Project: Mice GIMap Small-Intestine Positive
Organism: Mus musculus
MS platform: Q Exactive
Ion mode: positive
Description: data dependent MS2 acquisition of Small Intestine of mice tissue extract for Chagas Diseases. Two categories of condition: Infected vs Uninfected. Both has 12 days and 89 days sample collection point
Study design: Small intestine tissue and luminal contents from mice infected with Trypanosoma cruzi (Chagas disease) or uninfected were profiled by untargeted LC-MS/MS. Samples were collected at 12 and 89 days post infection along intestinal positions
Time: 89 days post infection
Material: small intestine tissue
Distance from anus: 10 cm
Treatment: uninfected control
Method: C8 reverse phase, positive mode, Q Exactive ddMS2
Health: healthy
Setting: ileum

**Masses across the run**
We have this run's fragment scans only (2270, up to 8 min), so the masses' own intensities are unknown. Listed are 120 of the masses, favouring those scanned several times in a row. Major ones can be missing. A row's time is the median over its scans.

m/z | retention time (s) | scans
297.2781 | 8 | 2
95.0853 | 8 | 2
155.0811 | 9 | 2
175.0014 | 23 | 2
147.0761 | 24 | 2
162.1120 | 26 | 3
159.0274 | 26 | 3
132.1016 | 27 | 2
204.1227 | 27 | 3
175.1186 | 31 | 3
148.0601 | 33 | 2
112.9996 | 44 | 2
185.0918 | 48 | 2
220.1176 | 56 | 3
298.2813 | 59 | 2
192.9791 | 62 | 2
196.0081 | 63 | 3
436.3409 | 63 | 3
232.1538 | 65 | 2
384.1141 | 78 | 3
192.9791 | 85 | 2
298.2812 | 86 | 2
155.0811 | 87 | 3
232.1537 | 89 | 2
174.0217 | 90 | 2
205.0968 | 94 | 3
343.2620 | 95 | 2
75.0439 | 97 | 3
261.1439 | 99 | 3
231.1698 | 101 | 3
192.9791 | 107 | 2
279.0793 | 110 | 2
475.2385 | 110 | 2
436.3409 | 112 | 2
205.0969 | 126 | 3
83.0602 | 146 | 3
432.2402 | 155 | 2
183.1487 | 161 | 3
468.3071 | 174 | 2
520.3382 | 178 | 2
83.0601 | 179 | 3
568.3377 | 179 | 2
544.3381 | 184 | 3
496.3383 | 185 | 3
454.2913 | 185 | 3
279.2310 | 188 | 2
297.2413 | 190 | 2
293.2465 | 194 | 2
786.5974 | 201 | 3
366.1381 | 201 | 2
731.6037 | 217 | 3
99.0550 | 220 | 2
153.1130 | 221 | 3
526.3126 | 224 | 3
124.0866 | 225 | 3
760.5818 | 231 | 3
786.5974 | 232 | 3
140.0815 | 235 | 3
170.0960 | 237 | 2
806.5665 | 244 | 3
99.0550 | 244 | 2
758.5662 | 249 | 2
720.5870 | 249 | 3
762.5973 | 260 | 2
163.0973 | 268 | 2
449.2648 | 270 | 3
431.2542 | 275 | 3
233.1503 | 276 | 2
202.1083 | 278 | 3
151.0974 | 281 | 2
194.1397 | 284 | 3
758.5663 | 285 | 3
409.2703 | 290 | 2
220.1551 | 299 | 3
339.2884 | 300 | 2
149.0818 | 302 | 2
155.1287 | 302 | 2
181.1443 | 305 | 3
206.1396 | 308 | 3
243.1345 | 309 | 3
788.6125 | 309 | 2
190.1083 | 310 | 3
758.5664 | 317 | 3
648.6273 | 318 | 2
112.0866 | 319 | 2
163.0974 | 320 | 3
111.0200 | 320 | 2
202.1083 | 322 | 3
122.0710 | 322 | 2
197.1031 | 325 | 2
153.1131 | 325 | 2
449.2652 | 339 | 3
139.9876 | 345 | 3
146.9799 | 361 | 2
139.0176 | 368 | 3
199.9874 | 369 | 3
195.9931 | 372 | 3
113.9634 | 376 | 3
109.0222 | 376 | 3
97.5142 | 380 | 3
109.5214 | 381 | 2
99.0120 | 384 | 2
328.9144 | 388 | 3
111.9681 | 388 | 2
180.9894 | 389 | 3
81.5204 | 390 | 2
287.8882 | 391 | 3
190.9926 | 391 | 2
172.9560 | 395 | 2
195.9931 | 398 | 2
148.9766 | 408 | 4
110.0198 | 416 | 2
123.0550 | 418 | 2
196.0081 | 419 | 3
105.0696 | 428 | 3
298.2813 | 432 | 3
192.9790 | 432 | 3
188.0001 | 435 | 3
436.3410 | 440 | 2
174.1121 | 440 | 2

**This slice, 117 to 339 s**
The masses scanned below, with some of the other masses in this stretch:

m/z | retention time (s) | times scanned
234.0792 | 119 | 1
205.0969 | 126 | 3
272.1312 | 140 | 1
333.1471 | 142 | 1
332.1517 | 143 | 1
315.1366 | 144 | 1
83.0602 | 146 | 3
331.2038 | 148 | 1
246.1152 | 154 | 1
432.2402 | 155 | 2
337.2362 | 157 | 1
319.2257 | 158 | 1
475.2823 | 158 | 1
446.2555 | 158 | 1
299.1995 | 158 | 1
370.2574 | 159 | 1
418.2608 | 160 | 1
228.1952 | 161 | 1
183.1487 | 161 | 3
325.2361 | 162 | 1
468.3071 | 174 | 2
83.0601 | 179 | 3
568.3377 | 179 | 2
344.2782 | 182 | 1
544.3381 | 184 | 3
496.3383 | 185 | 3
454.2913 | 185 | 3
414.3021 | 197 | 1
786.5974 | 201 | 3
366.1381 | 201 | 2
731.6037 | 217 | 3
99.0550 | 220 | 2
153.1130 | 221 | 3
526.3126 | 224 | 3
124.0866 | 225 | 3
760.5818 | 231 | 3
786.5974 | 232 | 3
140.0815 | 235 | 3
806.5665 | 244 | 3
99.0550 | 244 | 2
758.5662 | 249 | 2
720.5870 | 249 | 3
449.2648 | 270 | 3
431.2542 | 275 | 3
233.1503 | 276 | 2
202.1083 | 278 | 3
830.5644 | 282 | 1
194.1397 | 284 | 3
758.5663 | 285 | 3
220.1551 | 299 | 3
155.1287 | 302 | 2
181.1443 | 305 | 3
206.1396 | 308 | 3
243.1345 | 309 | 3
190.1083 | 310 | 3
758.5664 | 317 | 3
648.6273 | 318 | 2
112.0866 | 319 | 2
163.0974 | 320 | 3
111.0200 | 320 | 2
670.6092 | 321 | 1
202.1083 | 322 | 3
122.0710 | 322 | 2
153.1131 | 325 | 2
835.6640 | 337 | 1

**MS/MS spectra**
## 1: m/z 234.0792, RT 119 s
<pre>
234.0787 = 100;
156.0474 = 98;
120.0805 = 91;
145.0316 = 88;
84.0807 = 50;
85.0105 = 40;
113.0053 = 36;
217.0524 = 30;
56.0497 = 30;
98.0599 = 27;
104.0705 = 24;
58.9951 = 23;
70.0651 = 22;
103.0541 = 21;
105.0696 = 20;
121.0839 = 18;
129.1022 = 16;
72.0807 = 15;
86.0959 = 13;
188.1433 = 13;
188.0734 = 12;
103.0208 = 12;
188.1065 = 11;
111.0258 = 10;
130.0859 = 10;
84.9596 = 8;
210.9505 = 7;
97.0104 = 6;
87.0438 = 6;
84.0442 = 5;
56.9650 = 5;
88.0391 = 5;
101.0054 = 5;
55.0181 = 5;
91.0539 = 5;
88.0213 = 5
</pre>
Ion formula C9H16NO4S+; adduct and structure open.
Annotated peaks:
234.0787 precursor
217.0524 C9H13O4S+ (NH3 lost)
188.0734 C8H14NO2S+ (CH2O2 lost)
156.0474 C7H10NOS+ (C2H6O3 lost)
145.0316 C6H9O2S+ (C3H7NO2 lost)
130.0859 C6H12NO2+
120.0805 C8H10N+
113.0053 C5H5OS+
111.0258 C6H7S+
105.0696 C8H9+
104.0705 C4H10NO2+
103.0541 C8H7+
103.0208 C4H7OS+
101.0054 C4H5OS+
98.0599 C5H8NO+
97.0104 C5H5S+
91.0539 C7H7+
88.0391 C3H6NO2+
88.0213 C3H6NS+
87.0438 C4H7O2+
86.0959 C5H12N+
85.0105 C4H5S+
84.0807 C5H10N+
84.0442 C4H6NO+
72.0807 C4H10N+
70.0651 C4H8N+
58.9951 C2H3S+
56.0497 C3H6N+
55.0181 C3H3O+

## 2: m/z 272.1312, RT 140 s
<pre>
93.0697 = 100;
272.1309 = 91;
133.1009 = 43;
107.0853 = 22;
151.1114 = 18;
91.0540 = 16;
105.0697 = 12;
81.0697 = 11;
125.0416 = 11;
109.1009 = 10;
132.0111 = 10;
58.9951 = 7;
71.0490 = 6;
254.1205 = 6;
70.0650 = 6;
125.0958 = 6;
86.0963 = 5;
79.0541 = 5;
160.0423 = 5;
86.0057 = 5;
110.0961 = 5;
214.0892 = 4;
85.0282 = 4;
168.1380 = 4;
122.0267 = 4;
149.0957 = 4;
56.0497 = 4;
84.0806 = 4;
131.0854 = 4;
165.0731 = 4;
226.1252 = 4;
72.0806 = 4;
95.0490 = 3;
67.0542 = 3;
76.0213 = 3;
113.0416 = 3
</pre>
Level 4: C13H22NO3S+.
Annotated peaks:
272.1309 precursor
254.1205 C13H20NO2S+ (H2O lost)
214.0892 C10H16NO2S+ (C3H6O lost)
168.1380 C10H18NO+
160.0423 C6H10NO2S+
151.1114 C10H15O+
133.1009 C10H13+
132.0111 C4H6NO2S+
125.0958 C8H13O+
125.0416 C7H9S+
122.0267 C3H8NO2S+
110.0961 C7H12N+
109.1009 C8H13+
107.0853 C8H11+
105.0697 C8H9+
93.0697 C7H9+
91.0540 C7H7+
86.0963 C5H12N+
86.0057 C3H4NS+
85.0282 C4H5O2+
81.0697 C6H9+
79.0541 C6H7+
71.0490 C4H7O+
70.0650 C4H8N+
58.9951 C2H3S+

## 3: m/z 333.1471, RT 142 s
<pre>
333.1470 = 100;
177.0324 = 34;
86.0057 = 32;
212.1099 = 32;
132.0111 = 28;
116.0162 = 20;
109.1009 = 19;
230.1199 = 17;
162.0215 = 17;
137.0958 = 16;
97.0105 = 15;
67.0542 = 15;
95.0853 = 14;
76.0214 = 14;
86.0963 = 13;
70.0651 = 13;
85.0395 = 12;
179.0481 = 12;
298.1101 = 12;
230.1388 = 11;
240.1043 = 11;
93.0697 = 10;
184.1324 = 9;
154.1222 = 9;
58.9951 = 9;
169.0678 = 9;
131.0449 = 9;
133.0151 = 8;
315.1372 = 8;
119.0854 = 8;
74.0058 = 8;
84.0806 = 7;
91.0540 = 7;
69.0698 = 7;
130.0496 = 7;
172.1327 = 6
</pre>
Ion formula probably C14H25N2O5S+.
Annotated peaks:
333.1470 precursor
315.1372 C14H23N2O4S+ (H2O lost)
298.1101 C14H20NO4S+ (H2O + NH3 lost)
240.1043 C12H18NO2S+ (C2H7NO3 lost)
230.1388 C11H20NO4+
230.1199 C11H20NO2S+
212.1099 C11H18NOS+
184.1324 C10H18NO2+
172.1327 C9H18NO2+
169.0678 C9H13OS+
162.0215 C5H8NO3S+
154.1222 C9H16NO+
137.0958 C9H13O+
132.0111 C4H6NO2S+
131.0449 C4H7N2O3+
130.0496 C5H8NO3+
119.0854 C9H11+
116.0162 C4H6NOS+
109.1009 C8H13+
97.0105 C5H5S+
95.0853 C7H11+
93.0697 C7H9+
91.0540 C7H7+
86.0963 C5H12N+
86.0057 C3H4NS+
85.0395 C3H5N2O+
84.0806 C5H10N+
76.0214 C2H6NS+
74.0058 C2H4NS+
70.0651 C4H8N+
69.0698 C5H9+
67.0542 C5H7+
58.9951 C2H3S+

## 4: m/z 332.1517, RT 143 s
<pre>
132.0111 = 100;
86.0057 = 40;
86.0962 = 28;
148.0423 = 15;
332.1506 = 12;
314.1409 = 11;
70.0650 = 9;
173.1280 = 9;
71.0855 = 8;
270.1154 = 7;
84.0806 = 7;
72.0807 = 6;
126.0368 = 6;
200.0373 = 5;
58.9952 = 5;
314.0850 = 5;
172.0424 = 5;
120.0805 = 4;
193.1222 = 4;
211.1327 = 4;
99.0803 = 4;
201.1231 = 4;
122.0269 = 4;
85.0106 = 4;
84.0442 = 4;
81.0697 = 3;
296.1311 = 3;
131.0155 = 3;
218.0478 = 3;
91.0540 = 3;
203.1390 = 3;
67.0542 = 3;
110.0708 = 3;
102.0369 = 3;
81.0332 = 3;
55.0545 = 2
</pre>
Likely formula C15H25NO5S ([M+H]+, ion C15H26NO5S+).
Annotated peaks:
332.1506 precursor
314.1409 C15H24NO4S+ (H2O lost)
270.1154 C13H20NO3S+ (C2H6O2 lost)
200.0373 C8H10NO3S+
193.1222 C12H17O2+
172.0424 C7H10NO2S+
148.0423 C5H10NO2S+
132.0111 C4H6NO2S+
126.0368 C6H8NS+
120.0805 C8H10N+
86.0962 C5H12N+
86.0057 C3H4NS+
84.0806 C5H10N+
72.0807 C4H10N+
71.0855 C5H11+
70.0650 C4H8N+
58.9952 C2H3S+

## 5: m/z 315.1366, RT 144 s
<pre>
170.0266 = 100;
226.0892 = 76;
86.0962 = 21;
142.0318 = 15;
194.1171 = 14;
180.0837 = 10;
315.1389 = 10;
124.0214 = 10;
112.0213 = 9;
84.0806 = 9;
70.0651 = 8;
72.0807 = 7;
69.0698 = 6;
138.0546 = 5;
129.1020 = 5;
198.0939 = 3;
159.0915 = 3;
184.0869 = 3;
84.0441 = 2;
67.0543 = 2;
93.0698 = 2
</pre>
Ion formula probably C14H23N2O4S+. Another ion of the same compound would help confirm this.
Annotated peaks:
315.1389 precursor
226.0892 C11H16NO2S+ (C3H7NO2 lost)
194.1171 C11H16NO2+
180.0837 C10H14NS+
170.0266 C7H8NO2S+
142.0318 C6H8NOS+
138.0546 C7H8NO2+
129.1020 C6H13N2O+
124.0214 C6H6NS+
112.0213 C5H6NS+
86.0962 C5H12N+
84.0806 C5H10N+
72.0807 C4H10N+
70.0651 C4H8N+
69.0698 C5H9+

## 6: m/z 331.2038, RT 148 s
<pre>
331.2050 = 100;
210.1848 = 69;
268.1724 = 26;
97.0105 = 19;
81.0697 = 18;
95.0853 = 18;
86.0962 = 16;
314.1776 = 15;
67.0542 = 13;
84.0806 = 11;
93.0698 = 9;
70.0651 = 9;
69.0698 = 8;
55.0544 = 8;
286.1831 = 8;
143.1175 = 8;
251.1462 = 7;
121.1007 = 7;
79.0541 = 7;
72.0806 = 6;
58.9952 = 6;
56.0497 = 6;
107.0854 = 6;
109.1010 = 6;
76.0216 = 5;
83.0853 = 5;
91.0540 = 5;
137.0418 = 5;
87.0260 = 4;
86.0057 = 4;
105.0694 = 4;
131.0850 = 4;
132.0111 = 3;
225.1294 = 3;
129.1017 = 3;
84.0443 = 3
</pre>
Likely formula C16H30N2O3S ([M+H]+, ion C16H31N2O3S+).
Annotated peaks:
331.2050 precursor
314.1776 C16H28NO3S+ (NH3 lost)
286.1831 C15H28NO2S+ (CH3NO lost)
268.1724 C15H26NOS+ (CH5NO2 lost)
251.1462 C15H23OS+
225.1294 C13H21OS+
210.1848 C13H24NO+
143.1175 C7H15N2O+
137.0418 C8H9S+
132.0111 C4H6NO2S+
131.0850 C10H11+
129.1017 C6H13N2O+
121.1007 C9H13+
109.1010 C8H13+
107.0854 C8H11+
105.0694 C8H9+
97.0105 C5H5S+
95.0853 C7H11+
93.0698 C7H9+
91.0540 C7H7+
87.0260 C4H7S+
86.0962 C5H12N+
86.0057 C3H4NS+
84.0806 C5H10N+
84.0443 C4H6NO+
83.0853 C6H11+
81.0697 C6H9+
79.0541 C6H7+
76.0216 C2H6NS+
72.0806 C4H10N+
70.0651 C4H8N+
69.0698 C5H9+
67.0542 C5H7+
58.9952 C2H3S+
56.0497 C3H6N+
55.0544 C4H7+

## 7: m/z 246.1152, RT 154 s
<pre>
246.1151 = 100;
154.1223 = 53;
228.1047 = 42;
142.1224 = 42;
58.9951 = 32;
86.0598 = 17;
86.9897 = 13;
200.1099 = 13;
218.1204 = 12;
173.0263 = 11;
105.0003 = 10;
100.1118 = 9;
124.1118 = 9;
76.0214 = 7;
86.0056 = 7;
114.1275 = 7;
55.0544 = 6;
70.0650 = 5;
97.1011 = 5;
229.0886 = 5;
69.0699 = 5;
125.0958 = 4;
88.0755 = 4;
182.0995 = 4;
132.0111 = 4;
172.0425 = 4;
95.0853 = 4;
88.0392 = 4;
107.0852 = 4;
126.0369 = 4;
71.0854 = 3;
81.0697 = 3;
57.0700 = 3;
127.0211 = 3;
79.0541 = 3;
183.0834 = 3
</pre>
Ion formula C11H20NO3S+; adduct and structure open.
Annotated peaks:
246.1151 precursor
229.0886 C11H17O3S+ (NH3 lost)
228.1047 C11H18NO2S+ (H2O lost)
218.1204 C10H20NO2S+ (CO lost)
200.1099 C10H18NOS+ (CH2O2 lost)
183.0834 C10H15OS+ (CH5NO2 lost)
182.0995 C10H16NS+ (CH2O2 + H2O lost)
173.0263 C7H9O3S+ (C4H11N lost)
172.0425 C7H10NO2S+ (C4H10O lost)
154.1223 C9H16NO+ (C2H4O2S lost)
142.1224 C8H16NO+
132.0111 C4H6NO2S+
127.0211 C6H7OS+
126.0369 C6H8NS+
125.0958 C8H13O+
124.1118 C8H14N+
114.1275 C7H16N+
107.0852 C8H11+
105.0003 C3H5O2S+
100.1118 C6H14N+
97.1011 C7H13+
95.0853 C7H11+
88.0755 C4H10NO+
88.0392 C3H6NO2+
86.9897 C3H3OS+
86.0598 C4H8NO+
86.0056 C3H4NS+
81.0697 C6H9+
79.0541 C6H7+
76.0214 C2H6NS+
71.0854 C5H11+
70.0650 C4H8N+
69.0699 C5H9+
58.9951 C2H3S+
57.0700 C4H9+
55.0544 C4H7+

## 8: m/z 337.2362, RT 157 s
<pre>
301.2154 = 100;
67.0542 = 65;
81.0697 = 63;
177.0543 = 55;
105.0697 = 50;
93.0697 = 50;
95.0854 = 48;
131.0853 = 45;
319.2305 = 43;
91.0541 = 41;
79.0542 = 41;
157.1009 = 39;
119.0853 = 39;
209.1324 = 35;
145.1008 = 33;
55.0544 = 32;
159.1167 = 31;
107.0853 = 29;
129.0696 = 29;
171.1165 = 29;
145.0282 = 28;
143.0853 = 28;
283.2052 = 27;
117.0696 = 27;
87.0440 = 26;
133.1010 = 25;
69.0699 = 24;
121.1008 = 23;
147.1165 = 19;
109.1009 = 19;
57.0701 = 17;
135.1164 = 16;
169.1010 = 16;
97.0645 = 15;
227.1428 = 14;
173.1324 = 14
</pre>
Likely formula C20H32O4 ([M+H]+, ion C20H33O4+).
Chance of each structure:
PGB1, CCCCCC(O)C=CC1=C(CCCCCCC(=O)O)C(=O)CC1 as [M+H]+ 28%
dinoprost, CCCCCC(O)C=CC1C(O)CC(O)C1CC=CCCCC(=O)O as [M+H-H2O]+ 27%
CCC(O)C=CC1C(O)CC(O)C1CC=CCCCCCCC(=O)O as [M+H-H2O]+ 3%
none of these 42%
Annotated peaks:
301.2154 C20H29O2+ (2 H2O lost)
283.2052 C20H27O+ (3 H2O lost)
177.0543 C10H9O3+
173.1324 C13H17+
171.1165 C13H15+
169.1010 C13H13+
159.1167 C12H15+
157.1009 C12H13+
147.1165 C11H15+
145.1008 C11H13+
145.0282 C9H5O2+
143.0853 C11H11+
135.1164 C10H15+
133.1010 C10H13+
131.0853 C10H11+
129.0696 C10H9+
121.1008 C9H13+
119.0853 C9H11+
117.0696 C9H9+
109.1009 C8H13+
107.0853 C8H11+
105.0697 C8H9+
97.0645 C6H9O+
95.0854 C7H11+
93.0697 C7H9+
91.0541 C7H7+
87.0440 C4H7O2+
81.0697 C6H9+
79.0542 C6H7+
69.0699 C5H9+
67.0542 C5H7+
57.0701 C4H9+
55.0544 C4H7+

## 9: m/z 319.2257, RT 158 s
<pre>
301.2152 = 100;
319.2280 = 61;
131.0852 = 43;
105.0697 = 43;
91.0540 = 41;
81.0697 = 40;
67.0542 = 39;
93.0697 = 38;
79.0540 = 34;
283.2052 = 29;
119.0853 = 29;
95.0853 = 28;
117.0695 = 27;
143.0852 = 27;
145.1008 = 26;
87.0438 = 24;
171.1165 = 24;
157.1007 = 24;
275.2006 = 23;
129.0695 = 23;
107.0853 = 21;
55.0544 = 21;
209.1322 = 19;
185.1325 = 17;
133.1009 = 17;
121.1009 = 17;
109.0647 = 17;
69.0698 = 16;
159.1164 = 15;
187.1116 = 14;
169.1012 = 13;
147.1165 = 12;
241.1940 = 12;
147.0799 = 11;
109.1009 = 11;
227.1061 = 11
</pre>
Elutes with scan 8, and the two masses fit one molecule, C20H32O4, as [M+H]+ there and [M+H-H2O]+ here. [M+H-H2O]+ of PGB1 (C20H32O4); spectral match. CCCCCC(O)C=CC1=C(CCCCCCC(=O)O)C(=O)CC1.
Annotated peaks:
319.2280 precursor
301.2152 C20H29O2+ (H2O lost)
283.2052 C20H27O+ (2 H2O lost)
275.2006 C18H27O2+ (C2H4O lost)
241.1940 C18H25+ (C2H6O3 lost)
187.1116 C13H15O+
185.1325 C14H17+
171.1165 C13H15+
169.1012 C13H13+
159.1164 C12H15+
157.1007 C12H13+
147.1165 C11H15+
147.0799 C10H11O+
145.1008 C11H13+
143.0852 C11H11+
133.1009 C10H13+
131.0852 C10H11+
129.0695 C10H9+
121.1009 C9H13+
119.0853 C9H11+
117.0695 C9H9+
107.0853 C8H11+
105.0697 C8H9+
95.0853 C7H11+
93.0697 C7H9+
91.0540 C7H7+
87.0438 C4H7O2+ (piece *CCCC(=O)O)
81.0697 C6H9+
79.0540 C6H7+
69.0698 C5H9+
67.0542 C5H7+
55.0544 C4H7+

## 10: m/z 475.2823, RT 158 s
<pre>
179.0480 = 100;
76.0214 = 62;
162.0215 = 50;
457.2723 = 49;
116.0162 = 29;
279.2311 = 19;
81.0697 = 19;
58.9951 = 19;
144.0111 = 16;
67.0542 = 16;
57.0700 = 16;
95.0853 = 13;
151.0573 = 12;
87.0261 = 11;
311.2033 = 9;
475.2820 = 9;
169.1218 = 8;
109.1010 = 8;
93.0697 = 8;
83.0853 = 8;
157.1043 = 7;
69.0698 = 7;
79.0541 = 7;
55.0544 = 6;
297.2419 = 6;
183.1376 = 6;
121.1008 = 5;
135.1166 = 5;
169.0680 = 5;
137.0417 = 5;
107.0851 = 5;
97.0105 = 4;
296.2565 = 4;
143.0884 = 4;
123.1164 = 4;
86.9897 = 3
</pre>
Ion formula probably C23H43N2O6S+.
Annotated peaks:
475.2820 precursor
457.2723 C23H41N2O5S+ (H2O lost)
311.2033 C18H31O2S+
297.2419 C18H33O3+
279.2311 C18H31O2+
183.1376 C11H19O2+
169.1218 C10H17O2+
169.0680 C9H13OS+
162.0215 C5H8NO3S+
157.1043 C9H17S+
151.0573 C9H11S+
144.0111 C5H6NO2S+
137.0417 C8H9S+
135.1166 C10H15+
121.1008 C9H13+
116.0162 C4H6NOS+
109.1010 C8H13+
107.0851 C8H11+
97.0105 C5H5S+
95.0853 C7H11+
93.0697 C7H9+
87.0261 C4H7S+
83.0853 C6H11+
81.0697 C6H9+
79.0541 C6H7+
76.0214 C2H6NS+
69.0698 C5H9+
67.0542 C5H7+
58.9951 C2H3S+
57.0700 C4H9+
55.0544 C4H7+

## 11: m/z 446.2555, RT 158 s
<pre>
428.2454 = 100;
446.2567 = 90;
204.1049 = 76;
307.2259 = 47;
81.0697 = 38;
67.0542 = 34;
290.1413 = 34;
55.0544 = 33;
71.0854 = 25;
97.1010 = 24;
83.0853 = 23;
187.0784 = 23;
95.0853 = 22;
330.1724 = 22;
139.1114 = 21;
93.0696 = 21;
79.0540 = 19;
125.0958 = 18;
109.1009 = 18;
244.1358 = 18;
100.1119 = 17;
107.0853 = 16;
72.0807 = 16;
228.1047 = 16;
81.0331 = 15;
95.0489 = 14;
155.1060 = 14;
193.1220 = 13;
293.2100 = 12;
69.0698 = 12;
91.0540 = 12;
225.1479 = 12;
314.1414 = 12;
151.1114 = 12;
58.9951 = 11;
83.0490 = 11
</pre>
Ion formula probably C22H40NO6S+.
Annotated peaks:
446.2567 precursor
428.2454 C22H38NO5S+ (H2O lost)
330.1724 C16H28NO4S+
314.1414 C15H24NO4S+
307.2259 C19H31O3+
293.2100 C18H29O3+
290.1413 C13H24NO4S+
244.1358 C12H22NO2S+
228.1047 C11H18NO2S+
225.1479 C13H21O3+
204.1049 C9H18NO2S+
193.1220 C12H17O2+
187.0784 C9H15O2S+
155.1060 C9H15O2+
151.1114 C10H15O+
139.1114 C9H15O+
125.0958 C8H13O+
109.1009 C8H13+
107.0853 C8H11+
100.1119 C6H14N+
97.1010 C7H13+
95.0853 C7H11+
95.0489 C6H7O+
93.0696 C7H9+
91.0540 C7H7+
83.0853 C6H11+
83.0490 C5H7O+
81.0697 C6H9+
81.0331 C5H5O+
79.0540 C6H7+
72.0807 C4H10N+
71.0854 C5H11+
69.0698 C5H9+
67.0542 C5H7+
58.9951 C2H3S+
55.0544 C4H7+

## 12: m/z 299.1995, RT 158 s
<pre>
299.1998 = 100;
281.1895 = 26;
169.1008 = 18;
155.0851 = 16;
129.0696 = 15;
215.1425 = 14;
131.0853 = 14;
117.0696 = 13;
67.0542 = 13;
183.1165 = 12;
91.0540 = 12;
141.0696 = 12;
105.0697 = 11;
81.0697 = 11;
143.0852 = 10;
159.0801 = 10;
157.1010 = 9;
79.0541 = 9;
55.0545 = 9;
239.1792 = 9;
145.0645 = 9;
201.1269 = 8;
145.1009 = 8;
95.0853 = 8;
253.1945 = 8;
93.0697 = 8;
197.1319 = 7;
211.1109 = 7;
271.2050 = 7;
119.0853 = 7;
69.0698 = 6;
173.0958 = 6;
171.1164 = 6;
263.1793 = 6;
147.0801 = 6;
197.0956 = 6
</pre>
Ion formula C20H27O2+; adduct and structure open.
Annotated peaks:
299.1998 precursor
281.1895 C20H25O+ (H2O lost)
271.2050 C19H27O+ (CO lost)
263.1793 C20H23+ (2 H2O lost)
253.1945 C19H25+ (CH2O2 lost)
239.1792 C18H23+ (C2H4O2 lost)
215.1425 C15H19O+ (C5H8O lost)
211.1109 C15H15O+ (C5H12O lost)
201.1269 C14H17O+ (C6H10O lost)
197.1319 C15H17+
197.0956 C14H13O+
183.1165 C14H15+
173.0958 C12H13O+
171.1164 C13H15+
169.1008 C13H13+
159.0801 C11H11O+
157.1010 C12H13+
155.0851 C12H11+
147.0801 C10H11O+
145.1009 C11H13+
145.0645 C10H9O+
143.0852 C11H11+
141.0696 C11H9+
131.0853 C10H11+
129.0696 C10H9+
119.0853 C9H11+
117.0696 C9H9+
105.0697 C8H9+
95.0853 C7H11+
93.0697 C7H9+
91.0540 C7H7+
81.0697 C6H9+
79.0541 C6H7+
69.0698 C5H9+
67.0542 C5H7+
55.0545 C4H7+

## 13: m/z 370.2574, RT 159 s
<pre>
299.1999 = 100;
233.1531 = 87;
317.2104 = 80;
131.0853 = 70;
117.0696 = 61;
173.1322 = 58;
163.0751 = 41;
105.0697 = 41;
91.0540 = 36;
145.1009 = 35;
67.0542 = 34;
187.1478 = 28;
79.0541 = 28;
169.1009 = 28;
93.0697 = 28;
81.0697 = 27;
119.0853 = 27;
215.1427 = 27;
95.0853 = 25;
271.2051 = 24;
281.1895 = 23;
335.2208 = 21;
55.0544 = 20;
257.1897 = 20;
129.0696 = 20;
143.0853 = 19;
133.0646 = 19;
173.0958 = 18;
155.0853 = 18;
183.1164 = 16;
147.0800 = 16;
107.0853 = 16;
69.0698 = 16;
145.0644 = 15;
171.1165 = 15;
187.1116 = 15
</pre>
Prostaglandin E2, CCCCCC(O)C=CC1C(O)CC(=O)C1CC=CCCCC(=O)O or a close isomer (C20H32O5, [M+NH4]+).
Chance of each structure for C20H32O5 [M+NH4]+:
Prostaglandin E2, CCCCCC(O)C=CC1C(O)CC(=O)C1CC=CCCCC(=O)O 34%
PGI2, CCCCCC(O)C=CC1C(O)CC2OC(=CCCCC(=O)O)CC21 6%
CCCCCC=CCC(O)C=CC1C(=O)CC(O)C1CCCC(=O)O 6%
CCCCC(O)CC=CC1C(O)CC(=O)C1CC=CCCCC(=O)O 4%
CCCCCC(O)C=CC1C(O)CC2OCC(=CCCCC(=O)O)C21 3%
none of these 47%
Annotated peaks:
335.2208 C20H31O4+ (H2O + NH3 lost)
317.2104 C20H29O3+ (2 H2O + NH3 lost)
299.1999 C20H27O2+
281.1895 C20H25O+
271.2051 C19H27O+
257.1897 C18H25O+
187.1478 C14H19+
187.1116 C13H15O+
183.1164 C14H15+
173.1322 C13H17+
173.0958 C12H13O+
171.1165 C13H15+
169.1009 C13H13+
163.0751 C10H11O2+
155.0853 C12H11+
147.0800 C10H11O+
145.1009 C11H13+
145.0644 C10H9O+
143.0853 C11H11+
133.0646 C9H9O+
131.0853 C10H11+
129.0696 C10H9+
119.0853 C9H11+
117.0696 C9H9+
107.0853 C8H11+
105.0697 C8H9+
95.0853 C7H11+
93.0697 C7H9+
91.0540 C7H7+
81.0697 C6H9+
79.0541 C6H7+
69.0698 C5H9+
67.0542 C5H7+
55.0544 C4H7+

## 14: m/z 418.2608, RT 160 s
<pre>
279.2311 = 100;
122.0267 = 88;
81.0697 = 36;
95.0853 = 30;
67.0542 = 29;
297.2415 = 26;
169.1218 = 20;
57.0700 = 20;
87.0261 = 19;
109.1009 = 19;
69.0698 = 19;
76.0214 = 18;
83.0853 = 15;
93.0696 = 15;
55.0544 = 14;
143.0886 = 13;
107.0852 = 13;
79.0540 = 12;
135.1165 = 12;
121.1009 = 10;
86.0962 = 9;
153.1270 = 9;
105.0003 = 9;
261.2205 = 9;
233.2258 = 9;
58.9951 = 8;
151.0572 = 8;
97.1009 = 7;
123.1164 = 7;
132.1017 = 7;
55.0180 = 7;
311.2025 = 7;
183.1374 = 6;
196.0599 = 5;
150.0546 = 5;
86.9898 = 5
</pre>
Likely formula C21H39NO5S ([M+H]+, ion C21H40NO5S+).
Annotated peaks:
311.2025 C18H31O2S+
297.2415 C18H33O3+
279.2311 C18H31O2+
261.2205 C18H29O+
233.2258 C17H29+
196.0599 C9H10NO4+
183.1374 C11H19O2+
169.1218 C10H17O2+
153.1270 C10H17O+
151.0572 C9H11S+
150.0546 C8H8NO2+
143.0886 C8H15S+
135.1165 C10H15+
132.1017 C6H14NO2+
123.1164 C9H15+
122.0267 C3H8NO2S+
121.1009 C9H13+
109.1009 C8H13+
107.0852 C8H11+
105.0003 C3H5O2S+
97.1009 C7H13+
95.0853 C7H11+
93.0696 C7H9+
87.0261 C4H7S+
86.9898 C3H3OS+
86.0962 C5H12N+
83.0853 C6H11+
81.0697 C6H9+
79.0540 C6H7+
76.0214 C2H6NS+
69.0698 C5H9+
67.0542 C5H7+
58.9951 C2H3S+
57.0700 C4H9+
55.0544 C4H7+
55.0180 C3H3O+

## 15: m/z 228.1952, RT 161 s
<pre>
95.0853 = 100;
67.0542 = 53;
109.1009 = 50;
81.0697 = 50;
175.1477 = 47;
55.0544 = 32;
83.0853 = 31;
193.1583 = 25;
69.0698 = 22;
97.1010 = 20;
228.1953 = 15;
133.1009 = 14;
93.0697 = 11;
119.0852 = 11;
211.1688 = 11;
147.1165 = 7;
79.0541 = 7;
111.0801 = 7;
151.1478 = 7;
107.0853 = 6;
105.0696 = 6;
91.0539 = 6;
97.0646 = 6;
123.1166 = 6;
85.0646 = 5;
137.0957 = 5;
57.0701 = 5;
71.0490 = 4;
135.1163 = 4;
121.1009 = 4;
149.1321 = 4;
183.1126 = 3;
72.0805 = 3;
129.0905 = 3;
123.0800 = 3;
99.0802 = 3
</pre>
Ion formula C13H26NO2+; adduct and structure open.
Annotated peaks:
228.1953 precursor
211.1688 C13H23O2+ (NH3 lost)
193.1583 C13H21O+ (H2O + NH3 lost)
175.1477 C13H19+ (2 H2O + NH3 lost)
151.1478 C11H19+ (C2H7NO2 lost)
147.1165 C11H15+
135.1163 C10H15+
133.1009 C10H13+
123.1166 C9H15+
121.1009 C9H13+
119.0852 C9H11+
111.0801 C7H11O+
109.1009 C8H13+
107.0853 C8H11+
105.0696 C8H9+
97.1010 C7H13+
97.0646 C6H9O+
95.0853 C7H11+
93.0697 C7H9+
91.0539 C7H7+
85.0646 C5H9O+
83.0853 C6H11+
81.0697 C6H9+
79.0541 C6H7+
71.0490 C4H7O+
69.0698 C5H9+
67.0542 C5H7+
57.0701 C4H9+
55.0544 C4H7+

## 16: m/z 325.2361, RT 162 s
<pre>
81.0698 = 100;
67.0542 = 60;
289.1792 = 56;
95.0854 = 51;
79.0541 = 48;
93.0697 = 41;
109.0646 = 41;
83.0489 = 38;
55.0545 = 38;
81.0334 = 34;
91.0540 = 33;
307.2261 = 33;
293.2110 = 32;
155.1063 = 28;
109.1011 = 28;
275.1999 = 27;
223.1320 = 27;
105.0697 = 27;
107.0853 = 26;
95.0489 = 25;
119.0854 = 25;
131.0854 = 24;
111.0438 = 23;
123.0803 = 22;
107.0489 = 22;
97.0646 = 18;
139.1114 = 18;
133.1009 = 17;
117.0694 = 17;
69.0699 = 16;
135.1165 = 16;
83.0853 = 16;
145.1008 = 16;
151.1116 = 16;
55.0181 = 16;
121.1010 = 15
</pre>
Ion formula C19H33O4+; adduct and structure open.
Annotated peaks:
307.2261 C19H31O3+ (H2O lost)
293.2110 C18H29O3+ (CH4O lost)
275.1999 C18H27O2+
223.1320 C13H19O3+
155.1063 C9H15O2+
151.1116 C10H15O+
145.1008 C11H13+
139.1114 C9H15O+
135.1165 C10H15+
133.1009 C10H13+
131.0854 C10H11+
123.0803 C8H11O+
121.1010 C9H13+
119.0854 C9H11+
117.0694 C9H9+
111.0438 C6H7O2+
109.1011 C8H13+
109.0646 C7H9O+
107.0853 C8H11+
107.0489 C7H7O+
105.0697 C8H9+
97.0646 C6H9O+
95.0854 C7H11+
95.0489 C6H7O+
93.0697 C7H9+
91.0540 C7H7+
83.0853 C6H11+
83.0489 C5H7O+
81.0698 C6H9+
81.0334 C5H5O+
79.0541 C6H7+
69.0699 C5H9+
67.0542 C5H7+
55.0545 C4H7+
55.0181 C3H3O+

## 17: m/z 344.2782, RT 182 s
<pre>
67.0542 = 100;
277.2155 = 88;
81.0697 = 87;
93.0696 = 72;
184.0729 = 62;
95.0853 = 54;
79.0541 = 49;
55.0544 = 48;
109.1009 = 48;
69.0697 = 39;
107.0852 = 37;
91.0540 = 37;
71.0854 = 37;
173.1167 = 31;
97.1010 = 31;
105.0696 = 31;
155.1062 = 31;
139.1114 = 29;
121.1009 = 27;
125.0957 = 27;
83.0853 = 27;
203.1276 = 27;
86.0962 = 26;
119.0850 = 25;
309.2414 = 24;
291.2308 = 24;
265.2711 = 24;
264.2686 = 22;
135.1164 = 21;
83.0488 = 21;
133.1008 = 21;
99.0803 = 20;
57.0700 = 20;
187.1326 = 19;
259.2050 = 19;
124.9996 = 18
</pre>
Precursor ion composition C19H38NO4+; no structure assigned.
Annotated peaks:
309.2414 C19H33O3+ (H2O + NH3 lost)
291.2308 C19H31O2+ (2 H2O + NH3 lost)
277.2155 C18H29O2+
264.2686 C18H34N+ (CH4O4 lost)
259.2050 C18H27O+
203.1276 C10H19O4+
187.1326 C10H19O3+
173.1167 C9H17O3+
155.1062 C9H15O2+
139.1114 C9H15O+
135.1164 C10H15+
133.1008 C10H13+
125.0957 C8H13O+
121.1009 C9H13+
119.0850 C9H11+
109.1009 C8H13+
107.0852 C8H11+
105.0696 C8H9+
99.0803 C6H11O+
97.1010 C7H13+
95.0853 C7H11+
93.0696 C7H9+
91.0540 C7H7+
86.0962 C5H12N+
83.0853 C6H11+
83.0488 C5H7O+
81.0697 C6H9+
79.0541 C6H7+
71.0854 C5H11+
69.0697 C5H9+
67.0542 C5H7+
57.0700 C4H9+
55.0544 C4H7+

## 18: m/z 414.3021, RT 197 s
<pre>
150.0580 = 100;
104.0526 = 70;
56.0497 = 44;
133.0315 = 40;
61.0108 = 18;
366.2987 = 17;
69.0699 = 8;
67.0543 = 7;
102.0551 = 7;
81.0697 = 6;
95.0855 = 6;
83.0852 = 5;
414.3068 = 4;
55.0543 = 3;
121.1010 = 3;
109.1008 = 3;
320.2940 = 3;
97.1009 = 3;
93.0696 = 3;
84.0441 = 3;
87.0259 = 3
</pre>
Likely formula C23H43NO3S ([M+H]+, ion C23H44NO3S+). Likely class: Carboxylic acids and derivatives.
Annotated peaks:
414.3068 precursor
366.2987 C22H40NO3+ (CH4S lost)
150.0580 C5H12NO2S+
133.0315 C5H9O2S+
104.0526 C4H10NS+
102.0551 C4H8NO2+
95.0855 C7H11+
83.0852 C6H11+
81.0697 C6H9+
69.0699 C5H9+
67.0543 C5H7+
61.0108 C2H5S+
56.0497 C3H6N+

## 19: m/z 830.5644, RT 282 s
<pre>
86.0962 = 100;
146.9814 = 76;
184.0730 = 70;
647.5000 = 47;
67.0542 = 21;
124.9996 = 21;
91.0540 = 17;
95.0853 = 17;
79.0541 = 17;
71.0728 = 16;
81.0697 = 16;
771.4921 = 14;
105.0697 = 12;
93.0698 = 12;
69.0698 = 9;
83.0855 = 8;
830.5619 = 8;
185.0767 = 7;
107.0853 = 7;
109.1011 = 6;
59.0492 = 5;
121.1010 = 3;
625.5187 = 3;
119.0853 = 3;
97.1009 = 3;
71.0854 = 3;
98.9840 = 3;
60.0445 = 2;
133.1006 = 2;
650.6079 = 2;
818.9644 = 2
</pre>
Likely formula C46H82NO8P ([M+Na]+, ion C46H82NNaO8P+). Likely class: Glycerophospholipids.
Annotated peaks:
830.5619 precursor
771.4921 C43H73NaO8P+ (C3H9N lost)
146.9814 C2H5NaO4P+
109.1011 C8H13+
107.0853 C8H11+
105.0697 C8H9+
95.0853 C7H11+
93.0698 C7H9+
91.0540 C7H7+
86.0962 C5H12N+
83.0855 C6H11+
81.0697 C6H9+
79.0541 C6H7+
69.0698 C5H9+
67.0542 C5H7+
59.0492 C3H7O+

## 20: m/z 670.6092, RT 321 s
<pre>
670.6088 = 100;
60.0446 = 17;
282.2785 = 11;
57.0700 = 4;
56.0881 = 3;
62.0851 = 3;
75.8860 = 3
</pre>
Lipid Cer 42:2;O2 (C42H81NO3, [M+Na]+); chains and positions are not fixed. Another ion of the same compound would help confirm this.
Annotated peaks:
670.6088 precursor
282.2785 C18H36NO+
60.0446 C2H6NO+
57.0700 C4H9+

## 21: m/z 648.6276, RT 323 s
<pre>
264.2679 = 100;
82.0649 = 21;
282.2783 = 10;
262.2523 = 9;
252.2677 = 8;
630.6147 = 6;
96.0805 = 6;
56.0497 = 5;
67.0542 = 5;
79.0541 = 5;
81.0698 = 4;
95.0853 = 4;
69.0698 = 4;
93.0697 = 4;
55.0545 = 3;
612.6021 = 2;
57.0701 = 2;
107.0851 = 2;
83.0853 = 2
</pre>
Appears at about the same time as scan 20, and the two masses fit one molecule, C42H81NO3, as [M+Na]+ there and [M+H]+ here. [M+H]+ of Cer 18:1;O2/24:1, C42H81NO3 (rule-based lipid annotation). Double-bond positions are not determined.
Annotated peaks:
630.6147 C42H80NO2+ (H2O lost)
282.2783 C18H36NO+
264.2679 C18H34N+
262.2523 C18H32N+
252.2677 C17H34N+
96.0805 C6H10N+
95.0853 C7H11+
82.0649 C5H8N+
81.0698 C6H9+
79.0541 C6H7+
67.0542 C5H7+
56.0497 C3H6N+

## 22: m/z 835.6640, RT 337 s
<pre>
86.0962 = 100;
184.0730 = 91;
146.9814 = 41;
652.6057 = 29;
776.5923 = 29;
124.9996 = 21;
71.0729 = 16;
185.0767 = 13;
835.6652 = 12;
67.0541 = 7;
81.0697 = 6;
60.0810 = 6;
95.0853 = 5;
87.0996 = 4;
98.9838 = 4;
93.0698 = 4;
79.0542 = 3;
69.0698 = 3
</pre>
Ion formula C47H93N2NaO6P+; adduct and structure open. Likely class: Sphingolipids.
Annotated peaks:
835.6652 precursor
776.5923 C44H84NNaO6P+ (C3H9N lost)
146.9814 C2H5NaO4P+
95.0853 C7H11+
86.0962 C5H12N+
81.0697 C6H9+
67.0541 C5H7+
60.0810 C3H10N+

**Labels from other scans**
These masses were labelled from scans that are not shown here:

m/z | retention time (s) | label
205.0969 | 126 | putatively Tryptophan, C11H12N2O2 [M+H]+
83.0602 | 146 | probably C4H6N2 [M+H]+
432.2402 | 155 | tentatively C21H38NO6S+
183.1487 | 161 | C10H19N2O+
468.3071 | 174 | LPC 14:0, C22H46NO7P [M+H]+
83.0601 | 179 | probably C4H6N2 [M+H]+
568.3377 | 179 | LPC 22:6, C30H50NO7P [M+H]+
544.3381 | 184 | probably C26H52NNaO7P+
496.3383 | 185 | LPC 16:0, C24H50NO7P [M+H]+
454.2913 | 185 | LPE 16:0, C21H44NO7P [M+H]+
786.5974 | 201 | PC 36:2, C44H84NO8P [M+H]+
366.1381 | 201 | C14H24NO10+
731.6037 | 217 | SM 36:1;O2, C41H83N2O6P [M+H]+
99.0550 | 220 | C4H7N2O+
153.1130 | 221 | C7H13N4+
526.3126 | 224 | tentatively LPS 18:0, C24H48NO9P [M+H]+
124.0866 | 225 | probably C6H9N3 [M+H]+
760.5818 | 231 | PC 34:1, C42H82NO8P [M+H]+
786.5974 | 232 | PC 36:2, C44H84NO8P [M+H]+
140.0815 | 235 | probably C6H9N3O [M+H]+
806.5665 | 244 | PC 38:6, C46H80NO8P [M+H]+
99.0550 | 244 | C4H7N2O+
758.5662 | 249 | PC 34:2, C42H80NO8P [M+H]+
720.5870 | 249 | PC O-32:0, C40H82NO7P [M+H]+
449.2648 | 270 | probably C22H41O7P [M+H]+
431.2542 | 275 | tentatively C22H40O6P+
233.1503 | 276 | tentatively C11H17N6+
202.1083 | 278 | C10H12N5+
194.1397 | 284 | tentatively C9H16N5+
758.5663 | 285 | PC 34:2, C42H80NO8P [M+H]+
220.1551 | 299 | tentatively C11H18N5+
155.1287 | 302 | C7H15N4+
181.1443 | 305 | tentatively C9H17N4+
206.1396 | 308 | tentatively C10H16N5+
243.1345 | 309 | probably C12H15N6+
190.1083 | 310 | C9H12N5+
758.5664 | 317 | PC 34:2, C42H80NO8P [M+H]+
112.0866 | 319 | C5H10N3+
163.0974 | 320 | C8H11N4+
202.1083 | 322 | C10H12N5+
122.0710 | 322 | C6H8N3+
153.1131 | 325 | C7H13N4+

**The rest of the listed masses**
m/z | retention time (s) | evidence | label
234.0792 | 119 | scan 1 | C9H16NO4S+
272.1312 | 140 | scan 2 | C13H22NO3S+
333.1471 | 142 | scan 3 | tentatively C14H25N2O5S+
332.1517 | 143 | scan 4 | probably C15H25NO5S [M+H]+
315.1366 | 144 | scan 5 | tentatively C14H23N2O4S+
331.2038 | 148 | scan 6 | probably C16H30N2O3S [M+H]+
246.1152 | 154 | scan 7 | C11H20NO3S+
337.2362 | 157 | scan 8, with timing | probably [M+H]+ of the molecule that gives 319.2257 (putatively PGB1)
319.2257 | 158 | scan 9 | putatively PGB1, C20H32O4 [M+H-H2O]+
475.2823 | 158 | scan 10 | tentatively C23H43N2O6S+
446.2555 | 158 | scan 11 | tentatively C22H40NO6S+
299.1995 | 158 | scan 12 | C20H27O2+
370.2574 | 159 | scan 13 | Prostaglandin E2 or an isomer, C20H32O5 [M+NH4]+
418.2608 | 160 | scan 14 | probably C21H39NO5S [M+H]+
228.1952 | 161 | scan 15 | C13H26NO2+
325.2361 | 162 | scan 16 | C19H33O4+
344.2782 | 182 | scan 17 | C19H38NO4+
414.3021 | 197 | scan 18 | probably C23H43NO3S [M+H]+
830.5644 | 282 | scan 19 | probably C46H82NO8P [M+Na]+
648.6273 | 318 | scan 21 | Cer 18:1;O2/24:1, C42H81NO3 [M+H]+
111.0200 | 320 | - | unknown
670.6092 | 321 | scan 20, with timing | probably [M+Na]+ of the molecule that gives 648.6273 (Cer 18:1;O2/24:1)
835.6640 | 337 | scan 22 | C47H93N2NaO6P+

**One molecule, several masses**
- At 158 s, 2 masses probably come from one molecule, putatively PGB1 (C20H32O4): 319.2257 [M+H-H2O]+ and 337.2362 [M+H]+.
- At 318 s, 2 masses probably come from one molecule, Cer 18:1;O2/24:1 (C42H81NO3): 648.6273 [M+H]+ and 670.6092 [M+Na]+.